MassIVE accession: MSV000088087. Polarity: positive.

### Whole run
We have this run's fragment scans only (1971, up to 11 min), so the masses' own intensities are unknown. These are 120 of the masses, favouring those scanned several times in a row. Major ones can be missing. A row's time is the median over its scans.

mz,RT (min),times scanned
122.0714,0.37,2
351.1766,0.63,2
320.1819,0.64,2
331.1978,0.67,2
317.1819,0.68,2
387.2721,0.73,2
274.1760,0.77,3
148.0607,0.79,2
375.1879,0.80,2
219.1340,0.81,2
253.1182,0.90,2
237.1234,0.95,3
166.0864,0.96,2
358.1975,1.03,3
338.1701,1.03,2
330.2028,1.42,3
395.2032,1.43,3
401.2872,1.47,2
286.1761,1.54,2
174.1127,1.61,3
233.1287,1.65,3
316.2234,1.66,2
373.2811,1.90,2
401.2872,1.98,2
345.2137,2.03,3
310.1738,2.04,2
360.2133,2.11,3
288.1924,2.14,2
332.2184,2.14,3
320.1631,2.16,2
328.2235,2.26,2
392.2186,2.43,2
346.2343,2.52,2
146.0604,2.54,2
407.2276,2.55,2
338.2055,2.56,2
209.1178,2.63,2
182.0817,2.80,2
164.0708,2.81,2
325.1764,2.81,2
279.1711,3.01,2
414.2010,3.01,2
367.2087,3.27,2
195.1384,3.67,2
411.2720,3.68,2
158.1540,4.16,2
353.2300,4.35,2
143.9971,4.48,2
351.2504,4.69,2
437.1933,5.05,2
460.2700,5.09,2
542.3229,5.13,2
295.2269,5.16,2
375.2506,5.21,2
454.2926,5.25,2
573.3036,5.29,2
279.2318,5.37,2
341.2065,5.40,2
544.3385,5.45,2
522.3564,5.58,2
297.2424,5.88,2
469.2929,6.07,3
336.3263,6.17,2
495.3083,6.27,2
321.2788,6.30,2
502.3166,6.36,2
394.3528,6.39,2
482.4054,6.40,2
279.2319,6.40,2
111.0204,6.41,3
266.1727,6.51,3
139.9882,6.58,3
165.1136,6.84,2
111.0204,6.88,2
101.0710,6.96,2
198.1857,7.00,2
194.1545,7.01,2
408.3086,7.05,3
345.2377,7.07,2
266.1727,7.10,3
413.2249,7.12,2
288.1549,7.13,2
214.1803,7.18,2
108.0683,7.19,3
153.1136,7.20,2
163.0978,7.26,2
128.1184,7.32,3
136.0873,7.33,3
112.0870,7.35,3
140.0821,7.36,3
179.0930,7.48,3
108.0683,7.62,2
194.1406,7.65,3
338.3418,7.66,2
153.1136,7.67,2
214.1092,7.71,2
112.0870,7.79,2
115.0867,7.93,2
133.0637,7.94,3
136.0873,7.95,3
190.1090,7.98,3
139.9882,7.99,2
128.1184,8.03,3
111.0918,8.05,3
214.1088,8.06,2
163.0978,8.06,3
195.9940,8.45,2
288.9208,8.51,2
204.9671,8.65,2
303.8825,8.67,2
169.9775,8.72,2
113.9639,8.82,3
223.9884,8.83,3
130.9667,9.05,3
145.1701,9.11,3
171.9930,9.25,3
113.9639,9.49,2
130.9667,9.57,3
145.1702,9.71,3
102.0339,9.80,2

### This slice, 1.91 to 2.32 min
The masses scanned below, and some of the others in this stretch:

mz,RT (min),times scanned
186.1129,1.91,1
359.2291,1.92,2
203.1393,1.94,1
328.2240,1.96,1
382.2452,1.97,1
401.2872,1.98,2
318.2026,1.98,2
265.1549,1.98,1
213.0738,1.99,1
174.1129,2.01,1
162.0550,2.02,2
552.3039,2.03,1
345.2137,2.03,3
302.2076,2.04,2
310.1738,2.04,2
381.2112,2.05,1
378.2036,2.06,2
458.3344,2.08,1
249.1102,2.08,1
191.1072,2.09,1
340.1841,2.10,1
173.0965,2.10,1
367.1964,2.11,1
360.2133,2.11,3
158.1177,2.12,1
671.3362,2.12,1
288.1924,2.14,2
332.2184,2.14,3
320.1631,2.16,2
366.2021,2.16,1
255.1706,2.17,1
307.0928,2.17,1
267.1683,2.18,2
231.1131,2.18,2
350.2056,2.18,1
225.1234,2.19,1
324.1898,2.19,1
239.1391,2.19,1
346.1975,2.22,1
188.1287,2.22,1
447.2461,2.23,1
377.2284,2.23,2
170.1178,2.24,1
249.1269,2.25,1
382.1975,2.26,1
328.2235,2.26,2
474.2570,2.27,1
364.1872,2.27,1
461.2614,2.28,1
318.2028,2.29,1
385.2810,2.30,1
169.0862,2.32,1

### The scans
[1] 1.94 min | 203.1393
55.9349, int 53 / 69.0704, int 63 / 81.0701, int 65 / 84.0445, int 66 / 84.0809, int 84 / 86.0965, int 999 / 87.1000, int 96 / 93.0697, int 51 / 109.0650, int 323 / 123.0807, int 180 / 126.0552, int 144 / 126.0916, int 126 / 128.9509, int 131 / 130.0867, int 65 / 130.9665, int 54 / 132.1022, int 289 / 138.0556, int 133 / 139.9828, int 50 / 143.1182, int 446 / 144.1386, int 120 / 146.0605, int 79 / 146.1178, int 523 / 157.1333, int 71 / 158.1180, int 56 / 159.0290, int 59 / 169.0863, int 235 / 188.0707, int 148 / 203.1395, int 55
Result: Ion C9H19N2O3+, likely [M+H]+ of C9H18N2O3; structure open. Estimated probability 0.91. Likely class: Carboxylic acids and derivatives.
Fragment ions: 203.1395: C9H19N2O3+ precursor; 158.1180: C8H16NO2+ (loss of CH3NO); 157.1333: C8H17N2O+ (loss of CH2O2); 146.1178: C7H16NO2+ (loss of C2H3NO); 144.1386: C8H18NO+ (loss of CHNO2); 143.1182: C7H15N2O+ (loss of C2H4O2); 132.1022: C6H14NO2+ (loss of C3H5NO); 130.0867: C6H12NO2+ (loss of C3H7NO); 126.0916: C7H12NO+ (loss of C2H7NO2); 126.0552: C6H8NO2+; 123.0807: C8H11O+; 109.0650: C7H9O+; 93.0697: C7H9+; 86.0965: C5H12N+; 84.0809: C5H10N+; 84.0445: C4H6NO+; 81.0701: C6H9+; 69.0704: C5H9+
Candidates for C9H18N2O3 [M+H]+, with the chance of each: methyl (2S)-2-[(2-aminoacetyl)amino]-4-methylpentanoate, COC(=O)C(CC(C)C)NC(=O)CN, p=0.13; methyl (2S,3S)-2-[(2-aminoacetyl)amino]-3-methylpentanoate, CCC(C)C(NC(=O)CN)C(=O)OC, p=0.06; none of these, p=0.81

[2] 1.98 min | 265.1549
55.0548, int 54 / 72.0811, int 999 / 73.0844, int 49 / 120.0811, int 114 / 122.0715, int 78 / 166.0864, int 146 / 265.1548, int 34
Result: Putatively Valylphenylalanine (C14H20N2O3, [M+H]+): CC(C)C(N)C(=O)NC(Cc1ccccc1)C(=O)O.
Fragment ions: 265.1548: C14H21N2O3+ precursor; 166.0864: C9H12NO2+ (loss of C5H9NO); 120.0811: C8H10N+ phenylalanine immonium; 72.0811: C4H10N+ valine immonium; 55.0548: C4H7+

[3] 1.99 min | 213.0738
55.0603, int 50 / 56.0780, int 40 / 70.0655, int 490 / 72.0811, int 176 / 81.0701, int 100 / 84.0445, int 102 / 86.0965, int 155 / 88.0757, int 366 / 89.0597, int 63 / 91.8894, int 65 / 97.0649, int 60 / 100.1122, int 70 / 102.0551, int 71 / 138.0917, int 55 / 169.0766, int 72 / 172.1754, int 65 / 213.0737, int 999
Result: Low-mass fragments fit 102.0551 C4H8NO2+, 97.0649 C6H9O+, 89.0597 C4H9O2+, 84.0445 C4H6NO+, 81.0701 C6H9+, 70.0655 C4H8N+.

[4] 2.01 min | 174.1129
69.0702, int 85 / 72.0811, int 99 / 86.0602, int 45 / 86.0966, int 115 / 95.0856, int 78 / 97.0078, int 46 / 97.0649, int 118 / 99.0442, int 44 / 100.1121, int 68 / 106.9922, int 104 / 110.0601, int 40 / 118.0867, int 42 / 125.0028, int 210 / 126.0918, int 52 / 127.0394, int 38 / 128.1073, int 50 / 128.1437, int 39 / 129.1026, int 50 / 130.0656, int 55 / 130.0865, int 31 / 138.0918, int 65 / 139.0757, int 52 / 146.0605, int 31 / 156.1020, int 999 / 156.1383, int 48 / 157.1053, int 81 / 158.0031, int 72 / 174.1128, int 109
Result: Ion C8H16NO3+, likely [M+H]+ of C8H15NO3; structure open. Estimated probability 0.93.
Fragment ions: 174.1128: C8H16NO3+ precursor; 156.1020: C8H14NO2+ (loss of H2O); 139.0757: C8H11O2+ (loss of H2O + NH3); 138.0918: C8H12NO+ (loss of 2 H2O); 128.1073: C7H14NO+ (loss of CH2O2); 126.0918: C7H12NO+ (loss of CH4O2); 118.0867: C5H12NO2+ (loss of C3H4O); 110.0601: C6H8NO+; 100.1121: C6H14N+ (loss of C2H2O3); 99.0442: C5H7O2+ (loss of C3H9NO); 97.0649: C6H9O+ (loss of C2H7NO2); 95.0856: C7H11+ (loss of CH5NO3); 86.0966: C5H12N+ (loss of C3H4O3); 86.0602: C4H8NO+ (loss of C4H8O2); 72.0811: C4H10N+; 69.0702: C5H9+
Candidates for C8H15NO3 [M+H]+, with the chance of each: N-acetyl-l-leucine, CC(=O)NC(CC(C)C)C(=O)O, p=0.08; acetyl (2S,3S)-2-amino-3-methylpentanoate, CCC(C)C(N)C(=O)OC(C)=O, p=0.04; N-Acetyl-allo-isoleucine, CCC(C)C(NC(C)=O)C(=O)O, p=0.04; N-acetyl-d-norleucine, CCCCC(NC(C)=O)C(=O)O, p=0.03; none of these, p=0.81

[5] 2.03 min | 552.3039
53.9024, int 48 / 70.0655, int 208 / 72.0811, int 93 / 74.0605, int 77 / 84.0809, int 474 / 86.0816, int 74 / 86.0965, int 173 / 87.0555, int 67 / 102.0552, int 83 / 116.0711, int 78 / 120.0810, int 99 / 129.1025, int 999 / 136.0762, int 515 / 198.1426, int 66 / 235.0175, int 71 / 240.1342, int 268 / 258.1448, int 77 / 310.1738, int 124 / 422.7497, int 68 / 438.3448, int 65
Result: Ion C26H42N5O8+, likely [M+H]+ of C26H41N5O8; structure open. Estimated probability 0.93. Likely class: Polypeptides.
Fragment ions: 258.1448: C11H20N3O4+; 240.1342: C11H18N3O3+; 136.0762: C8H10NO+; 129.1025: C6H13N2O+; 120.0810: C8H10N+; 116.0711: C5H10NO2+; 102.0552: C4H8NO2+; 87.0555: C3H7N2O+; 86.0965: C5H12N+; 84.0809: C5H10N+; 74.0605: C3H8NO+; 72.0811: C4H10N+; 70.0655: C4H8N+
Candidates for C26H41N5O8 [M+H]+, with the chance of each: CCC(C)C(NC(=O)C(Cc1ccc(O)cc1)NC(=O)C(CCCCN)NC(=O)C(N)CCC(=O)O)C(=O)O (in silico), p=0.06; CC(C)CC(NC(=O)C(Cc1ccc(O)cc1)NC(=O)C(CCCCN)NC(=O)C(N)CCC(=O)O)C(=O)O (in silico), p=0.05; none of these, p=0.89

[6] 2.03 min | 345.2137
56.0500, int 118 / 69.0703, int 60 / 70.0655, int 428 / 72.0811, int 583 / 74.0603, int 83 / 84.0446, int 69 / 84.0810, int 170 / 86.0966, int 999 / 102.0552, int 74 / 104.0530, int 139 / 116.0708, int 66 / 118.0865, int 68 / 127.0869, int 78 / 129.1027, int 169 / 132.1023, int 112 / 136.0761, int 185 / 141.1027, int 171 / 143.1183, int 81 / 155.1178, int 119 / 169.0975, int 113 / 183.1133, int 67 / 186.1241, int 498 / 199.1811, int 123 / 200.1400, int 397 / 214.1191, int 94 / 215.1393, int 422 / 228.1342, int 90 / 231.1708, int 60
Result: Ion C15H29N4O5+, likely [M+H]+ of C15H28N4O5; structure open. Estimated probability 0.97.
Fragment ions: 231.1708: C11H23N2O3+; 228.1342: C10H18N3O3+; 215.1393: C10H19N2O3+; 214.1191: C9H16N3O3+; 200.1400: C9H18N3O2+; 199.1811: C11H23N2O+; 186.1241: C8H16N3O2+; 183.1133: C9H15N2O2+; 169.0975: C8H13N2O2+; 155.1178: C8H15N2O+; 143.1183: C7H15N2O+; 141.1027: C7H13N2O+; 136.0761: C8H10NO+; 132.1023: C6H14NO2+; 129.1027: C6H13N2O+; 127.0869: C6H11N2O+; 118.0865: C5H12NO2+; 116.0708: C5H10NO2+; 102.0552: C4H8NO2+; 86.0966: C5H12N+; 84.0810: C5H10N+; 84.0446: C4H6NO+; 74.0603: C3H8NO+; 72.0811: C4H10N+; 70.0655: C4H8N+; 69.0703: C5H9+; 56.0500: C3H6N+
Candidates for C15H28N4O5 [M+H]+, with the chance of each: Asn-Val-Ile, CCC(C)C(NC(=O)C(NC(=O)C(N)CC(N)=O)C(C)C)C(=O)O, p=0.16; Asn-Val-Leu, CC(C)CC(NC(=O)C(NC(=O)C(N)CC(N)=O)C(C)C)C(=O)O, p=0.06; none of these, p=0.78

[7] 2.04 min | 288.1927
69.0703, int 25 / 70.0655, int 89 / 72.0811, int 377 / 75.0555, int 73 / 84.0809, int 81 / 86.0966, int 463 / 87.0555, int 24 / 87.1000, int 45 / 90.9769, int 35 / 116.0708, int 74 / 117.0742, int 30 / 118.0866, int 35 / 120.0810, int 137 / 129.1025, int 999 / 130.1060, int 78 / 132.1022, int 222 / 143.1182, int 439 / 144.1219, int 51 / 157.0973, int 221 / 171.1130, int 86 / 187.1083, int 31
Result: Ion C13H26N3O4+, likely [M+H]+ of C13H25N3O4; structure open. Estimated probability 0.95.
Fragment ions: 171.1130: C8H15N2O2+; 157.0973: C7H13N2O2+; 143.1182: C7H15N2O+; 132.1022: C6H14NO2+; 129.1025: C6H13N2O+; 120.0810: C8H10N+; 116.0708: C5H10NO2+; 86.0966: C5H12N+; 84.0809: C5H10N+; 75.0555: C2H7N2O+; 72.0811: C4H10N+; 70.0655: C4H8N+
Candidates for C13H25N3O4 [M+H]+, with the chance of each: Gly-Val-Leu, CC(C)CC(NC(=O)C(NC(=O)CN)C(C)C)C(=O)O, p=0.32; Gly-Val-Ile, CCC(C)C(NC(=O)C(NC(=O)CN)C(C)C)C(=O)O, p=0.07; none of these, p=0.61

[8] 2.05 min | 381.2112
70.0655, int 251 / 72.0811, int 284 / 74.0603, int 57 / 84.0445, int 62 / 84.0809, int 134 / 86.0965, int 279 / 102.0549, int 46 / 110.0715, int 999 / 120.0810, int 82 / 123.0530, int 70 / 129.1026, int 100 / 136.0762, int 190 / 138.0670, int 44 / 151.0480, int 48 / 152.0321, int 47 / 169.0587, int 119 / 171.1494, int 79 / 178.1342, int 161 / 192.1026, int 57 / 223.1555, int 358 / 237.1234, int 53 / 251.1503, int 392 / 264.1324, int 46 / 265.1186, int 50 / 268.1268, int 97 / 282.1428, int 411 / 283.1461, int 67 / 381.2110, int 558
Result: Ion C16H30N4NaO5+, likely [M+Na]+ of C16H30N4O5; structure open. Estimated probability 0.76.
Fragment ions: 381.2110: C16H30N4NaO5+ precursor; 282.1428: C11H21N3NaO4+ (loss of C5H9NO); 268.1268: C10H19N3NaO4+; 265.1186: C13H17N2O4+; 264.1324: C11H19N3NaO3+; 251.1503: C12H19N4O2+; 237.1234: C12H17N2O3+; 223.1555: C11H19N4O+; 192.1026: C11H14NO2+; 178.1342: C10H16N3+; 171.1494: C9H19N2O+; 169.0587: C5H10N2NaO3+; 152.0321: C5H7NNaO3+; 151.0480: C5H8N2NaO2+; 138.0670: C6H8N3O+; 136.0762: C8H10NO+; 129.1026: C6H13N2O+; 123.0530: C4H8N2NaO+; 120.0810: C8H10N+; 110.0715: C5H8N3+; 102.0549: C4H8NO2+; 86.0965: C5H12N+; 84.0809: C5H10N+; 84.0445: C4H6NO+; 74.0603: C3H8NO+; 72.0811: C4H10N+; 70.0655: C4H8N+
Candidates for C16H30N4O5 [M+Na]+, with the chance of each: Ile-Gln-Val, CCC(C)C(N)C(=O)NC(CCC(N)=O)C(=O)NC(C(=O)O)C(C)C, p=0.14; Leu-Gln-Val, CC(C)CC(N)C(=O)NC(CCC(N)=O)C(=O)NC(C(=O)O)C(C)C, p=0.03; none of these, p=0.83

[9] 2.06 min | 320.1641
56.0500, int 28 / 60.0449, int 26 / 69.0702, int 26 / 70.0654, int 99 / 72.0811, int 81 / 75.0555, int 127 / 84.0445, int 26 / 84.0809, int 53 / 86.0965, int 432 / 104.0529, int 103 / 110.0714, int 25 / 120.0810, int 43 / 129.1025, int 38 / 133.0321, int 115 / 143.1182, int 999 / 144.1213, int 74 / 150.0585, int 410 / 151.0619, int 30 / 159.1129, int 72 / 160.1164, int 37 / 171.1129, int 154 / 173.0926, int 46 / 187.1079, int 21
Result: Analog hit: Leu-met | CSCCC(NC(=O)C(N)CC(C)C)C(=O)O | [M+H]+ | delta +57.0215 | +C2H3NO. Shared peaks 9, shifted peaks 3. So [M+H]+ of C13H25N3O4S. Treat the relationship as a lead only.
Fragment ions: 173.0926: C7H13N2O3+; 150.0585: C5H12NO2S+; 143.1182: C7H15N2O+; 133.0321: C5H9O2S+; 129.1025: C6H13N2O+; 120.0810: C8H10N+; 110.0714: C5H8N3+; 104.0529: C4H10NS+; 86.0965: C5H12N+; 84.0809: C5H10N+; 84.0445: C4H6NO+; 72.0811: C4H10N+; 70.0654: C4H8N+; 69.0702: C5H9+; 56.0500: C3H6N+

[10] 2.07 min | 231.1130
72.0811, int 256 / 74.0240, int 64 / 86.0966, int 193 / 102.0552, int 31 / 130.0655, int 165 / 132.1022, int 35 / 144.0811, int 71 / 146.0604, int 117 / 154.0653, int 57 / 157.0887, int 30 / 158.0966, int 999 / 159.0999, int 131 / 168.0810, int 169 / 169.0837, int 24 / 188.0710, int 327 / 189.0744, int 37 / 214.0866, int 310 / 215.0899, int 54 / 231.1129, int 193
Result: [M+H]+ of Tetrahydroharman-3-carboxylic acid (C13H14N2O2); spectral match. CC1NC(C(=O)O)Cc2c1[nH]c1ccccc21.
Fragment ions: 231.1129: C13H15N2O2+ precursor; 214.0866: C13H12NO2+ (loss of NH3); 188.0710: C11H10NO2+ (loss of C2H5N); 168.0810: C12H10N+ (loss of CH5NO2); 158.0966: C11H12N+ (loss of C2H3NO2); 154.0653: C11H8N+ (loss of C2H7NO2); 146.0604: C9H8NO+ (loss of C4H7NO); 144.0811: C10H10N+ (loss of C3H5NO2); 130.0655: C9H8N+ indolylmethyl (quinolinium); 102.0552: C4H8NO2+; 74.0240: C2H4NO2+

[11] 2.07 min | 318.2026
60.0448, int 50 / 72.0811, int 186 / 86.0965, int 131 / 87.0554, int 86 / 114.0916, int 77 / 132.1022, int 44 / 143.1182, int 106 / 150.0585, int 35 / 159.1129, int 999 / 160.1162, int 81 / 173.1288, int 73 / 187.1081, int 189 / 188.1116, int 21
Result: Ion C14H28N3O5+, likely [M+H]+ of C14H27N3O5; structure open. Estimated probability 0.98.
Fragment ions: 187.1081: C8H15N2O3+; 173.1288: C8H17N2O2+; 159.1129: C7H15N2O2+; 143.1182: C7H15N2O+; 132.1022: C6H14NO2+; 114.0916: C6H12NO+; 87.0554: C3H7N2O+; 86.0965: C5H12N+; 72.0811: C4H10N+; 60.0448: C2H6NO+
Candidates for C14H27N3O5 [M+H]+, with the chance of each: Ser-Val-Leu, CC(C)CC(NC(=O)C(NC(=O)C(N)CO)C(C)C)C(=O)O, p=0.15; Ser-Val-Ile, CCC(C)C(NC(=O)C(NC(=O)C(N)CO)C(C)C)C(=O)O, p=0.12; none of these, p=0.73

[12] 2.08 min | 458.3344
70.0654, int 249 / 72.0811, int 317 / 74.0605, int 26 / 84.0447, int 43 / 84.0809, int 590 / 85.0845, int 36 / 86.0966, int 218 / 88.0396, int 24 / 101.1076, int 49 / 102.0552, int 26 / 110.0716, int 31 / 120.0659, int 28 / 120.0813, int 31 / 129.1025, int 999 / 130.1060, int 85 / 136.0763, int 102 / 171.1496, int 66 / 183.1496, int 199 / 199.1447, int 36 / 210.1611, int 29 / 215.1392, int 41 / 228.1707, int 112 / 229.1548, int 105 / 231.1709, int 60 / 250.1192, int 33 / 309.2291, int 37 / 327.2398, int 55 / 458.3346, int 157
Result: Ion C22H44N5O5+, likely [M+H]+ of C22H43N5O5; structure open. Estimated probability 0.97.
Fragment ions: 458.3346: C22H44N5O5+ precursor; 327.2398: C16H31N4O3+; 231.1709: C11H23N2O3+; 229.1548: C11H21N2O3+; 228.1707: C11H22N3O2+; 215.1392: C10H19N2O3+; 183.1496: C10H19N2O+; 171.1496: C9H19N2O+; 136.0763: C8H10NO+; 129.1025: C6H13N2O+; 101.1076: C5H13N2+; 86.0966: C5H12N+; 84.0809: C5H10N+; 84.0447: C4H6NO+; 72.0811: C4H10N+; 70.0654: C4H8N+
Candidates for C22H43N5O5 [M+H]+, with the chance of each: CC(C)CC(NC(=O)C(NC(=O)C(NC(=O)C(N)CCCCN)C(C)C)C(C)C)C(=O)O (in silico), p=0.06; CCC(C)C(NC(=O)C(NC(=O)C(NC(=O)C(N)CCCCN)C(C)C)C(C)C)C(=O)O (in silico), p=0.05; none of these, p=0.89

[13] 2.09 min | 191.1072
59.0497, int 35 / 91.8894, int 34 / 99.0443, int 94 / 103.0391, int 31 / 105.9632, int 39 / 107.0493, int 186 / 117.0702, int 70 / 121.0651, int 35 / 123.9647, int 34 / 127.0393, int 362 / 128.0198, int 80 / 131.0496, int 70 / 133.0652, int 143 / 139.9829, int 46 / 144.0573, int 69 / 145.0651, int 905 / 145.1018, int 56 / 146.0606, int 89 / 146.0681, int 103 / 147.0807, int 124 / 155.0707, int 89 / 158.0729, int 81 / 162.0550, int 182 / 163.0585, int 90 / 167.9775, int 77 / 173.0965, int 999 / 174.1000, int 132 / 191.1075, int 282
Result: Composition C12H15O2+; not identified further. Possibly formed in the source. Estimated probability 0.99.
Fragment ions: 191.1075: C12H15O2+ precursor; 173.0965: C12H13O+ (loss of H2O); 147.0807: C10H11O+ (loss of C2H4O); 145.1018: C11H13+ (loss of CH2O2); 145.0651: C10H9O+ (loss of C2H6O); 133.0652: C9H9O+ (loss of C3H6O); 131.0496: C9H7O+ (loss of C3H8O); 117.0702: C9H9+ (loss of C3H6O2); 107.0493: C7H7O+ (loss of C5H8O); 99.0443: C5H7O2+ (loss of C7H8)

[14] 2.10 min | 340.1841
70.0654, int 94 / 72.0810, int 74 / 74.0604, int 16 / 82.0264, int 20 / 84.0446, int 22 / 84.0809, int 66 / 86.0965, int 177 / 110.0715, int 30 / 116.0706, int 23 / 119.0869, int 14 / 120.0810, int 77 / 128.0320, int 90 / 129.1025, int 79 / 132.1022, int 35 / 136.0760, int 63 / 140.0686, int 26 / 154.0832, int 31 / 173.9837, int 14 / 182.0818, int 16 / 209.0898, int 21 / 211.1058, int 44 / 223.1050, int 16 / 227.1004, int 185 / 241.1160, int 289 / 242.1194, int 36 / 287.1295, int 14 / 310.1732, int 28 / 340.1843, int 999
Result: Ion C14H27N3NaO5+, likely [M+Na]+ of C14H27N3O5; structure open. Estimated probability 0.98.
Fragment ions: 340.1843: C14H27N3NaO5+ precursor; 310.1732: C13H25N3NaO4+ (loss of CH2O); 241.1160: C9H18N2NaO4+ (loss of C5H9NO); 227.1004: C8H16N2NaO4+; 223.1050: C9H16N2NaO3+; 211.1058: C8H16N2NaO3+; 209.0898: C8H14N2NaO3+; 182.0818: C9H12NO3+; 140.0686: C5H11NNaO2+; 136.0760: C8H10NO+; 132.1022: C6H14NO2+; 129.1025: C6H13N2O+; 128.0320: C3H7NNaO3+; 120.0810: C8H10N+; 116.0706: C5H10NO2+; 110.0715: C5H8N3+; 86.0965: C5H12N+; 84.0809: C5H10N+; 84.0446: C4H6NO+; 82.0264: C2H5NNaO+; 74.0604: C3H8NO+; 72.0810: C4H10N+; 70.0654: C4H8N+

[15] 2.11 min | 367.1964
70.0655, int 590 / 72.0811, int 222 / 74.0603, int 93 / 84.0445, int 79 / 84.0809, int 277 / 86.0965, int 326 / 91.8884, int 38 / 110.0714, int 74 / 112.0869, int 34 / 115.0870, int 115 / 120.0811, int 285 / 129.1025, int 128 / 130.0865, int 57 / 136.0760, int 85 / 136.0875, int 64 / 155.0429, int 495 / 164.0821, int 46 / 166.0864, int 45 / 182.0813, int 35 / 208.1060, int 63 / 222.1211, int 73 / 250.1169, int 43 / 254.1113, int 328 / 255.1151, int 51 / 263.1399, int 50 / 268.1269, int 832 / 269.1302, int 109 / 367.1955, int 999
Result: Elutes with scan 6, and the two masses fit one molecule, C15H28N4O5, as [M+H]+ there and [M+Na]+ here. That would make the ion C15H28N4NaO5+.
Fragment ions: 367.1955: C15H28N4NaO5+ precursor; 268.1269: C10H19N3NaO4+ (loss of C5H9NO); 263.1399: C14H19N2O3+; 254.1113: C9H17N3NaO4+; 250.1169: C10H17N3NaO3+; 222.1211: C9H17N3NaO2+; 208.1060: C8H15N3NaO2+; 182.0813: C9H12NO3+; 166.0864: C9H12NO2+; 164.0821: C8H10N3O+; 155.0429: C4H8N2NaO3+; 136.0875: C7H10N3+; 136.0760: C8H10NO+; 130.0865: C6H12NO2+; 129.1025: C6H13N2O+; 120.0811: C8H10N+; 115.0870: C5H11N2O+; 112.0869: C5H10N3+; 110.0714: C5H8N3+; 86.0965: C5H12N+; 84.0809: C5H10N+; 84.0445: C4H6NO+; 74.0603: C3H8NO+; 72.0811: C4H10N+; 70.0655: C4H8N+

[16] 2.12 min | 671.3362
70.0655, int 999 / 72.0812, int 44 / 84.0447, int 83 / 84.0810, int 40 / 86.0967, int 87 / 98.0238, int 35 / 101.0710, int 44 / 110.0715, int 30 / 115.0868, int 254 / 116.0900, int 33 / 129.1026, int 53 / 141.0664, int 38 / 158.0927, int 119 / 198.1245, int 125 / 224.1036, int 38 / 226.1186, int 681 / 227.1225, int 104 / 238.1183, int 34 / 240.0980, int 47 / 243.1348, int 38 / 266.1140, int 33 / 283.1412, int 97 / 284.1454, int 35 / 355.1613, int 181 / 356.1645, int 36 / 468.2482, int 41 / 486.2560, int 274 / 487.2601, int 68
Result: Low-mass fragments fit 158.0927 C6H12N3O2+, 129.1026 C6H13N2O+, 115.0868 C5H11N2O+, 86.0967 C5H12N+, 84.0447 C4H6NO+, 70.0655 C4H8N+.

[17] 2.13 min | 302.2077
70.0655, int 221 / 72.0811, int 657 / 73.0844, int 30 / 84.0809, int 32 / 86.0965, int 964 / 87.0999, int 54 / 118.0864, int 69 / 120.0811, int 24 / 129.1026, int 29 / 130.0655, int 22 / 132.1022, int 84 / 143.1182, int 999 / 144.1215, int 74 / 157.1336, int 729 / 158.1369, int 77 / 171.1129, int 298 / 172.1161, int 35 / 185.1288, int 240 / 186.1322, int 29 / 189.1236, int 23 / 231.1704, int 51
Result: Ion C14H28N3O4+, likely [M+H]+ of C14H27N3O4; structure open. Estimated probability 0.98.
Fragment ions: 231.1704: C11H23N2O3+ (loss of C3H5NO); 185.1288: C9H17N2O2+; 171.1129: C8H15N2O2+; 157.1336: C8H17N2O+; 143.1182: C7H15N2O+; 132.1022: C6H14NO2+; 118.0864: C5H12NO2+; 86.0965: C5H12N+; 72.0811: C4H10N+; 70.0655: C4H8N+
Candidates for C14H27N3O4 [M+H]+, with the chance of each: Ala-Val-Ile, CCC(C)C(NC(=O)C(NC(=O)C(C)N)C(C)C)C(=O)O, p=0.18; Ala-Val-Leu, CC(C)CC(NC(=O)C(NC(=O)C(C)N)C(C)C)C(=O)O, p=0.12; none of these, p=0.70

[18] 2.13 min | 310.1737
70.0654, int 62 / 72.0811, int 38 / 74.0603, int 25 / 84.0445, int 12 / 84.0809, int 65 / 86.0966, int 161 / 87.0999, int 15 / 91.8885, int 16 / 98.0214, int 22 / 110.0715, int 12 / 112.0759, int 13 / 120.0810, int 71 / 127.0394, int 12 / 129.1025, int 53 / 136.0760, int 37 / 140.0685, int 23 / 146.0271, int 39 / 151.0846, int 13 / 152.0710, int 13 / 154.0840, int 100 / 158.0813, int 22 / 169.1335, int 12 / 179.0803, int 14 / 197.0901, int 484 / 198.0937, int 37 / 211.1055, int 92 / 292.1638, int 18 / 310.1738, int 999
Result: Ion C13H25N3NaO4+, likely [M+Na]+ of C13H25N3O4; structure open. Estimated probability 0.87.
Fragment ions: 310.1738: C13H25N3NaO4+ precursor; 211.1055: C8H16N2NaO3+ (loss of C5H9NO); 197.0901: C7H14N2NaO3+; 158.0813: C7H12NO3+; 154.0840: C6H13NNaO2+; 140.0685: C5H11NNaO2+; 136.0760: C8H10NO+; 129.1025: C6H13N2O+; 120.0810: C8H10N+; 98.0214: C2H5NNaO2+; 86.0966: C5H12N+; 84.0809: C5H10N+; 74.0603: C3H8NO+; 72.0811: C4H10N+; 70.0654: C4H8N+
Candidates for C13H25N3O4 [M+Na]+, with the chance of each: Ile-Gly-Val, CCC(C)C(N)C(=O)NCC(=O)NC(C(=O)O)C(C)C, p=0.12; none of these, p=0.88

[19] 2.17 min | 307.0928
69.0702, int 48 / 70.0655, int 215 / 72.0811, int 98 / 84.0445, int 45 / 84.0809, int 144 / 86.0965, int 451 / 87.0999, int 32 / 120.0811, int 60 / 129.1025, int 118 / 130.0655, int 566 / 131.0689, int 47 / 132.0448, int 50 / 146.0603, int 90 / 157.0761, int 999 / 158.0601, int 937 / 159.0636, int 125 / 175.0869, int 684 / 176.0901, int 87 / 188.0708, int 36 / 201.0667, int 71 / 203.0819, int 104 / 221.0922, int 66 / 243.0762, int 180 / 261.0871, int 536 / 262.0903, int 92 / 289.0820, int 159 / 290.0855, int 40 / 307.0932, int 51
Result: Ion C14H15N2O6+, likely [M+H]+ of C14H14N2O6; structure open. Estimated probability 0.76.
Fragment ions: 307.0932: C14H15N2O6+ precursor; 289.0820: C14H13N2O5+ (loss of H2O); 261.0871: C13H13N2O4+ (loss of CH2O2); 243.0762: C13H11N2O3+ (loss of CH2O2 + H2O); 221.0922: C11H13N2O3+ (loss of C3H2O3); 203.0819: C11H11N2O2+; 201.0667: C11H9N2O2+; 175.0869: C10H11N2O+; 158.0601: C10H8NO+; 157.0761: C10H9N2+; 146.0603: C9H8NO+; 132.0448: C8H6NO+; 130.0655: C9H8N+; 120.0811: C8H10N+; 84.0809: C5H10N+; 84.0445: C4H6NO+; 72.0811: C4H10N+; 70.0655: C4H8N+; 69.0702: C5H9+

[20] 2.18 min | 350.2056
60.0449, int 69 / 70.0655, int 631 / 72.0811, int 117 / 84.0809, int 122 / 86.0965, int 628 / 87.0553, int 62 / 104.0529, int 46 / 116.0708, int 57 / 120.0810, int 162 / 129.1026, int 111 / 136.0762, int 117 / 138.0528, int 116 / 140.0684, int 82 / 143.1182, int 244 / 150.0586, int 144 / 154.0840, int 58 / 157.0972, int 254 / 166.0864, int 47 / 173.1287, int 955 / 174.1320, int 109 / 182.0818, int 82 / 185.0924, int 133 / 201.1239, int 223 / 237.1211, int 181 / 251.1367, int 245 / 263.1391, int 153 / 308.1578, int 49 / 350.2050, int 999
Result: Ion C16H29N3NaO4+, likely [M+Na]+ of C16H29N3O4; structure open. Estimated probability 0.84.
Fragment ions: 350.2050: C16H29N3NaO4+ precursor; 308.1578: C13H23N3NaO4+ (loss of C3H6); 263.1391: C14H19N2O3+; 251.1367: C11H20N2NaO3+ (loss of C5H9NO); 237.1211: C10H18N2NaO3+; 201.1239: C9H17N2O3+; 185.0924: C8H13N2O3+; 182.0818: C9H12NO3+; 173.1287: C8H17N2O2+; 166.0864: C9H12NO2+; 157.0972: C7H13N2O2+; 154.0840: C6H13NNaO2+; 143.1182: C7H15N2O+; 140.0684: C5H11NNaO2+; 138.0528: C5H9NNaO2+; 136.0762: C8H10NO+; 129.1026: C6H13N2O+; 120.0810: C8H10N+; 116.0708: C5H10NO2+; 87.0553: C3H7N2O+; 86.0965: C5H12N+; 84.0809: C5H10N+; 72.0811: C4H10N+; 70.0655: C4H8N+; 60.0449: C2H6NO+

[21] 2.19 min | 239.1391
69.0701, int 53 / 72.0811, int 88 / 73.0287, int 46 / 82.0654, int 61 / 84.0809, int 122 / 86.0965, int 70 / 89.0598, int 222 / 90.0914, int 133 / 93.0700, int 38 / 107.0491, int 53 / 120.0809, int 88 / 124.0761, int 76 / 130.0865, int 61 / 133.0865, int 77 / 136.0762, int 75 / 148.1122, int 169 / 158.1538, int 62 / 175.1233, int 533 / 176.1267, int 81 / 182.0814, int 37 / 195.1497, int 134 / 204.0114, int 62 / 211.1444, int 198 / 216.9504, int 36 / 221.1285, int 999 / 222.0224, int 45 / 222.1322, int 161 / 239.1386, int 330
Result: Ion C12H19N2O3+, likely [M+H]+ of C12H18N2O3; structure open. Estimated probability 0.83.
Fragment ions: 239.1386: C12H19N2O3+ precursor; 221.1285: C12H17N2O2+ (loss of H2O); 211.1444: C11H19N2O2+ (loss of CO); 195.1497: C11H19N2O+ (loss of CO2); 175.1233: C11H15N2+ (loss of CH2O2 + H2O); 148.1122: C10H14N+ (loss of C2H5NO3); 136.0762: C8H10NO+; 130.0865: C6H12NO2+; 124.0761: C7H10NO+; 120.0809: C8H10N+; 107.0491: C7H7O+; 90.0914: C4H12NO+; 86.0965: C5H12N+; 84.0809: C5H10N+; 82.0654: C5H8N+; 73.0287: C3H5O2+; 72.0811: C4H10N+; 69.0701: C5H9+

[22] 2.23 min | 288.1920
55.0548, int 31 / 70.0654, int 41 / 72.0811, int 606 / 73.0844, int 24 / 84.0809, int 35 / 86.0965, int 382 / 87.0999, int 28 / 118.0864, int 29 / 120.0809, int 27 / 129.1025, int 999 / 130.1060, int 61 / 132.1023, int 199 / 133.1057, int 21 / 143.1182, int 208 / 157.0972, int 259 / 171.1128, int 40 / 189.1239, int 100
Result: Ion C13H26N3O4+, likely [M+H]+ of C13H25N3O4; structure open. Estimated probability 0.98. Likely class: Carboxylic acids and derivatives.
Fragment ions: 189.1239: C8H17N2O3+ (loss of C5H9NO); 157.0972: C7H13N2O2+; 143.1182: C7H15N2O+; 132.1023: C6H14NO2+; 129.1025: C6H13N2O+; 86.0965: C5H12N+; 72.0811: C4H10N+; 70.0654: C4H8N+
Candidates for C13H25N3O4 [M+H]+, with the chance of each: Gly-Val-Leu, CC(C)CC(NC(=O)C(NC(=O)CN)C(C)C)C(=O)O, p=0.32; Gly-Val-Ile, CCC(C)C(NC(=O)C(NC(=O)CN)C(C)C)C(=O)O, p=0.07; none of these, p=0.61

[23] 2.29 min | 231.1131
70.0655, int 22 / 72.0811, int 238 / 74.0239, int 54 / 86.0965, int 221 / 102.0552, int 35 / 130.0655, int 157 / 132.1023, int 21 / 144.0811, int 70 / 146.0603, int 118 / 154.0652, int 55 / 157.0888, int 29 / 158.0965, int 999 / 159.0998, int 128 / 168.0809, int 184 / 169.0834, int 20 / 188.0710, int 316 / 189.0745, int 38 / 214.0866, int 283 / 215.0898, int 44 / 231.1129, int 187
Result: Neutral formula C13H14N2O2 ([M+H]+); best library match Tetrahydroharman-3-carboxylic acid, SMILES c12c([nH]c3ccccc13)C(C)NC(C(=O)O)C2.
Fragment ions: 231.1129: C13H15N2O2+ precursor; 214.0866: C13H12NO2+ (loss of NH3); 188.0710: C11H10NO2+ (loss of C2H5N); 168.0809: C12H10N+ (loss of CH5NO2); 158.0965: C11H12N+ (loss of C2H3NO2); 154.0652: C11H8N+ (loss of C2H7NO2); 146.0603: C9H8NO+ (loss of C4H7NO); 144.0811: C10H10N+ (loss of C3H5NO2); 130.0655: C9H8N+ indolylmethyl (quinolinium); 102.0552: C4H8NO2+; 74.0239: C2H4NO2+

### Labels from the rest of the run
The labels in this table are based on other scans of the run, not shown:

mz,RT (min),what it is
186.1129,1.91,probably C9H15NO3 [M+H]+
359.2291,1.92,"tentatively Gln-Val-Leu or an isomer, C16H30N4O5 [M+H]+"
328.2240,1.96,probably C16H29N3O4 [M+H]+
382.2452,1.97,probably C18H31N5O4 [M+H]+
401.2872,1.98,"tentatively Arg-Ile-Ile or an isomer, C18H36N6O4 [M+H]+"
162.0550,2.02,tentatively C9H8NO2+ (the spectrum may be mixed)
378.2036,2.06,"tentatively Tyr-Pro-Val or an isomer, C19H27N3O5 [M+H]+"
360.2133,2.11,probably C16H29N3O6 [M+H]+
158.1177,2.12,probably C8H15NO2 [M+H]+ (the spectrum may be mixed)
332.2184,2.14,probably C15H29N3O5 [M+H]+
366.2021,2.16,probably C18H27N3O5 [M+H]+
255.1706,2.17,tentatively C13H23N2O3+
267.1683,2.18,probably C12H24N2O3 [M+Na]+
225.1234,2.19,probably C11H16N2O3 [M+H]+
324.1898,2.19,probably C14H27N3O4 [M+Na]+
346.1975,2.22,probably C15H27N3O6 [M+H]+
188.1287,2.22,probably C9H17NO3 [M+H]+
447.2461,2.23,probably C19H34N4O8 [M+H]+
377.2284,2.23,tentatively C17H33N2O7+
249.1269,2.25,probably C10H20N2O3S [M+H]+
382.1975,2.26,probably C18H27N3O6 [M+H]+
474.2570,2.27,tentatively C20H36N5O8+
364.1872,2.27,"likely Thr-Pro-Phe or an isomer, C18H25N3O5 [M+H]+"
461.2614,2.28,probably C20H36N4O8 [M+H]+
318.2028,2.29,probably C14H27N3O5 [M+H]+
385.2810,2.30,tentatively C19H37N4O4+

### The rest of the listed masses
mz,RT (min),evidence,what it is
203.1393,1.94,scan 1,probably C9H18N2O3 [M+H]+
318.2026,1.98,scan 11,probably C14H27N3O5 [M+H]+
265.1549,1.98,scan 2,"putatively Valylphenylalanine, C14H20N2O3 [M+H]+"
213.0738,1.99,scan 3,unlabelled
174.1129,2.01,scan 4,probably C8H15NO3 [M+H]+
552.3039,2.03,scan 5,probably C26H41N5O8 [M+H]+
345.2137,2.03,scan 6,probably C15H28N4O5 [M+H]+
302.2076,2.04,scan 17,probably C14H27N3O4 [M+H]+
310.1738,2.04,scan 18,probably C13H25N3O4 [M+Na]+
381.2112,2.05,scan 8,probably C16H30N4O5 [M+Na]+
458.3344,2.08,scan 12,probably C22H43N5O5 [M+H]+
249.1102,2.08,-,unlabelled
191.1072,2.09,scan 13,C12H15O2+
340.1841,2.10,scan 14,probably C14H27N3O5 [M+Na]+
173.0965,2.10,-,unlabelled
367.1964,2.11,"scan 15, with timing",probably [M+Na]+ of the molecule that gives 345.2137 (C15H28N4O5)
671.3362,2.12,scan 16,unlabelled
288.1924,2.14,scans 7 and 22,probably C13H25N3O4 [M+H]+
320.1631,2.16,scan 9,probably C13H25N3O4S [M+H]+
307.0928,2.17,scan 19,probably C14H14N2O6 [M+H]+
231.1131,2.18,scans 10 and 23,"putatively Tetrahydroharman-3-carboxylic acid, C13H14N2O2 [M+H]+"
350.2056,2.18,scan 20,probably C16H29N3O4 [M+Na]+
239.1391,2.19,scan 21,probably C12H18N2O3 [M+H]+
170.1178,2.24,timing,probably [M+H-H2O]+ of the molecule that gives 188.1287 (C9H17NO3)
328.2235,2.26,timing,probably [M+H]+ of the molecule that gives 350.2056 (C16H29N3O4)
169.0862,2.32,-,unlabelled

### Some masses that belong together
- At 2.03 min, 2 masses probably come from one molecule, C15H28N4O5: 345.2137 [M+H]+ and 367.1964 [M+Na]+.
- At 2.18 min, 2 masses probably come from one molecule, C16H29N3O4: 350.2056 [M+Na]+ and 328.2235 [M+H]+.
- At 2.22 min, 2 masses probably come from one molecule, C9H17NO3: 188.1287 [M+H]+ and 170.1178 [M+H-H2O]+.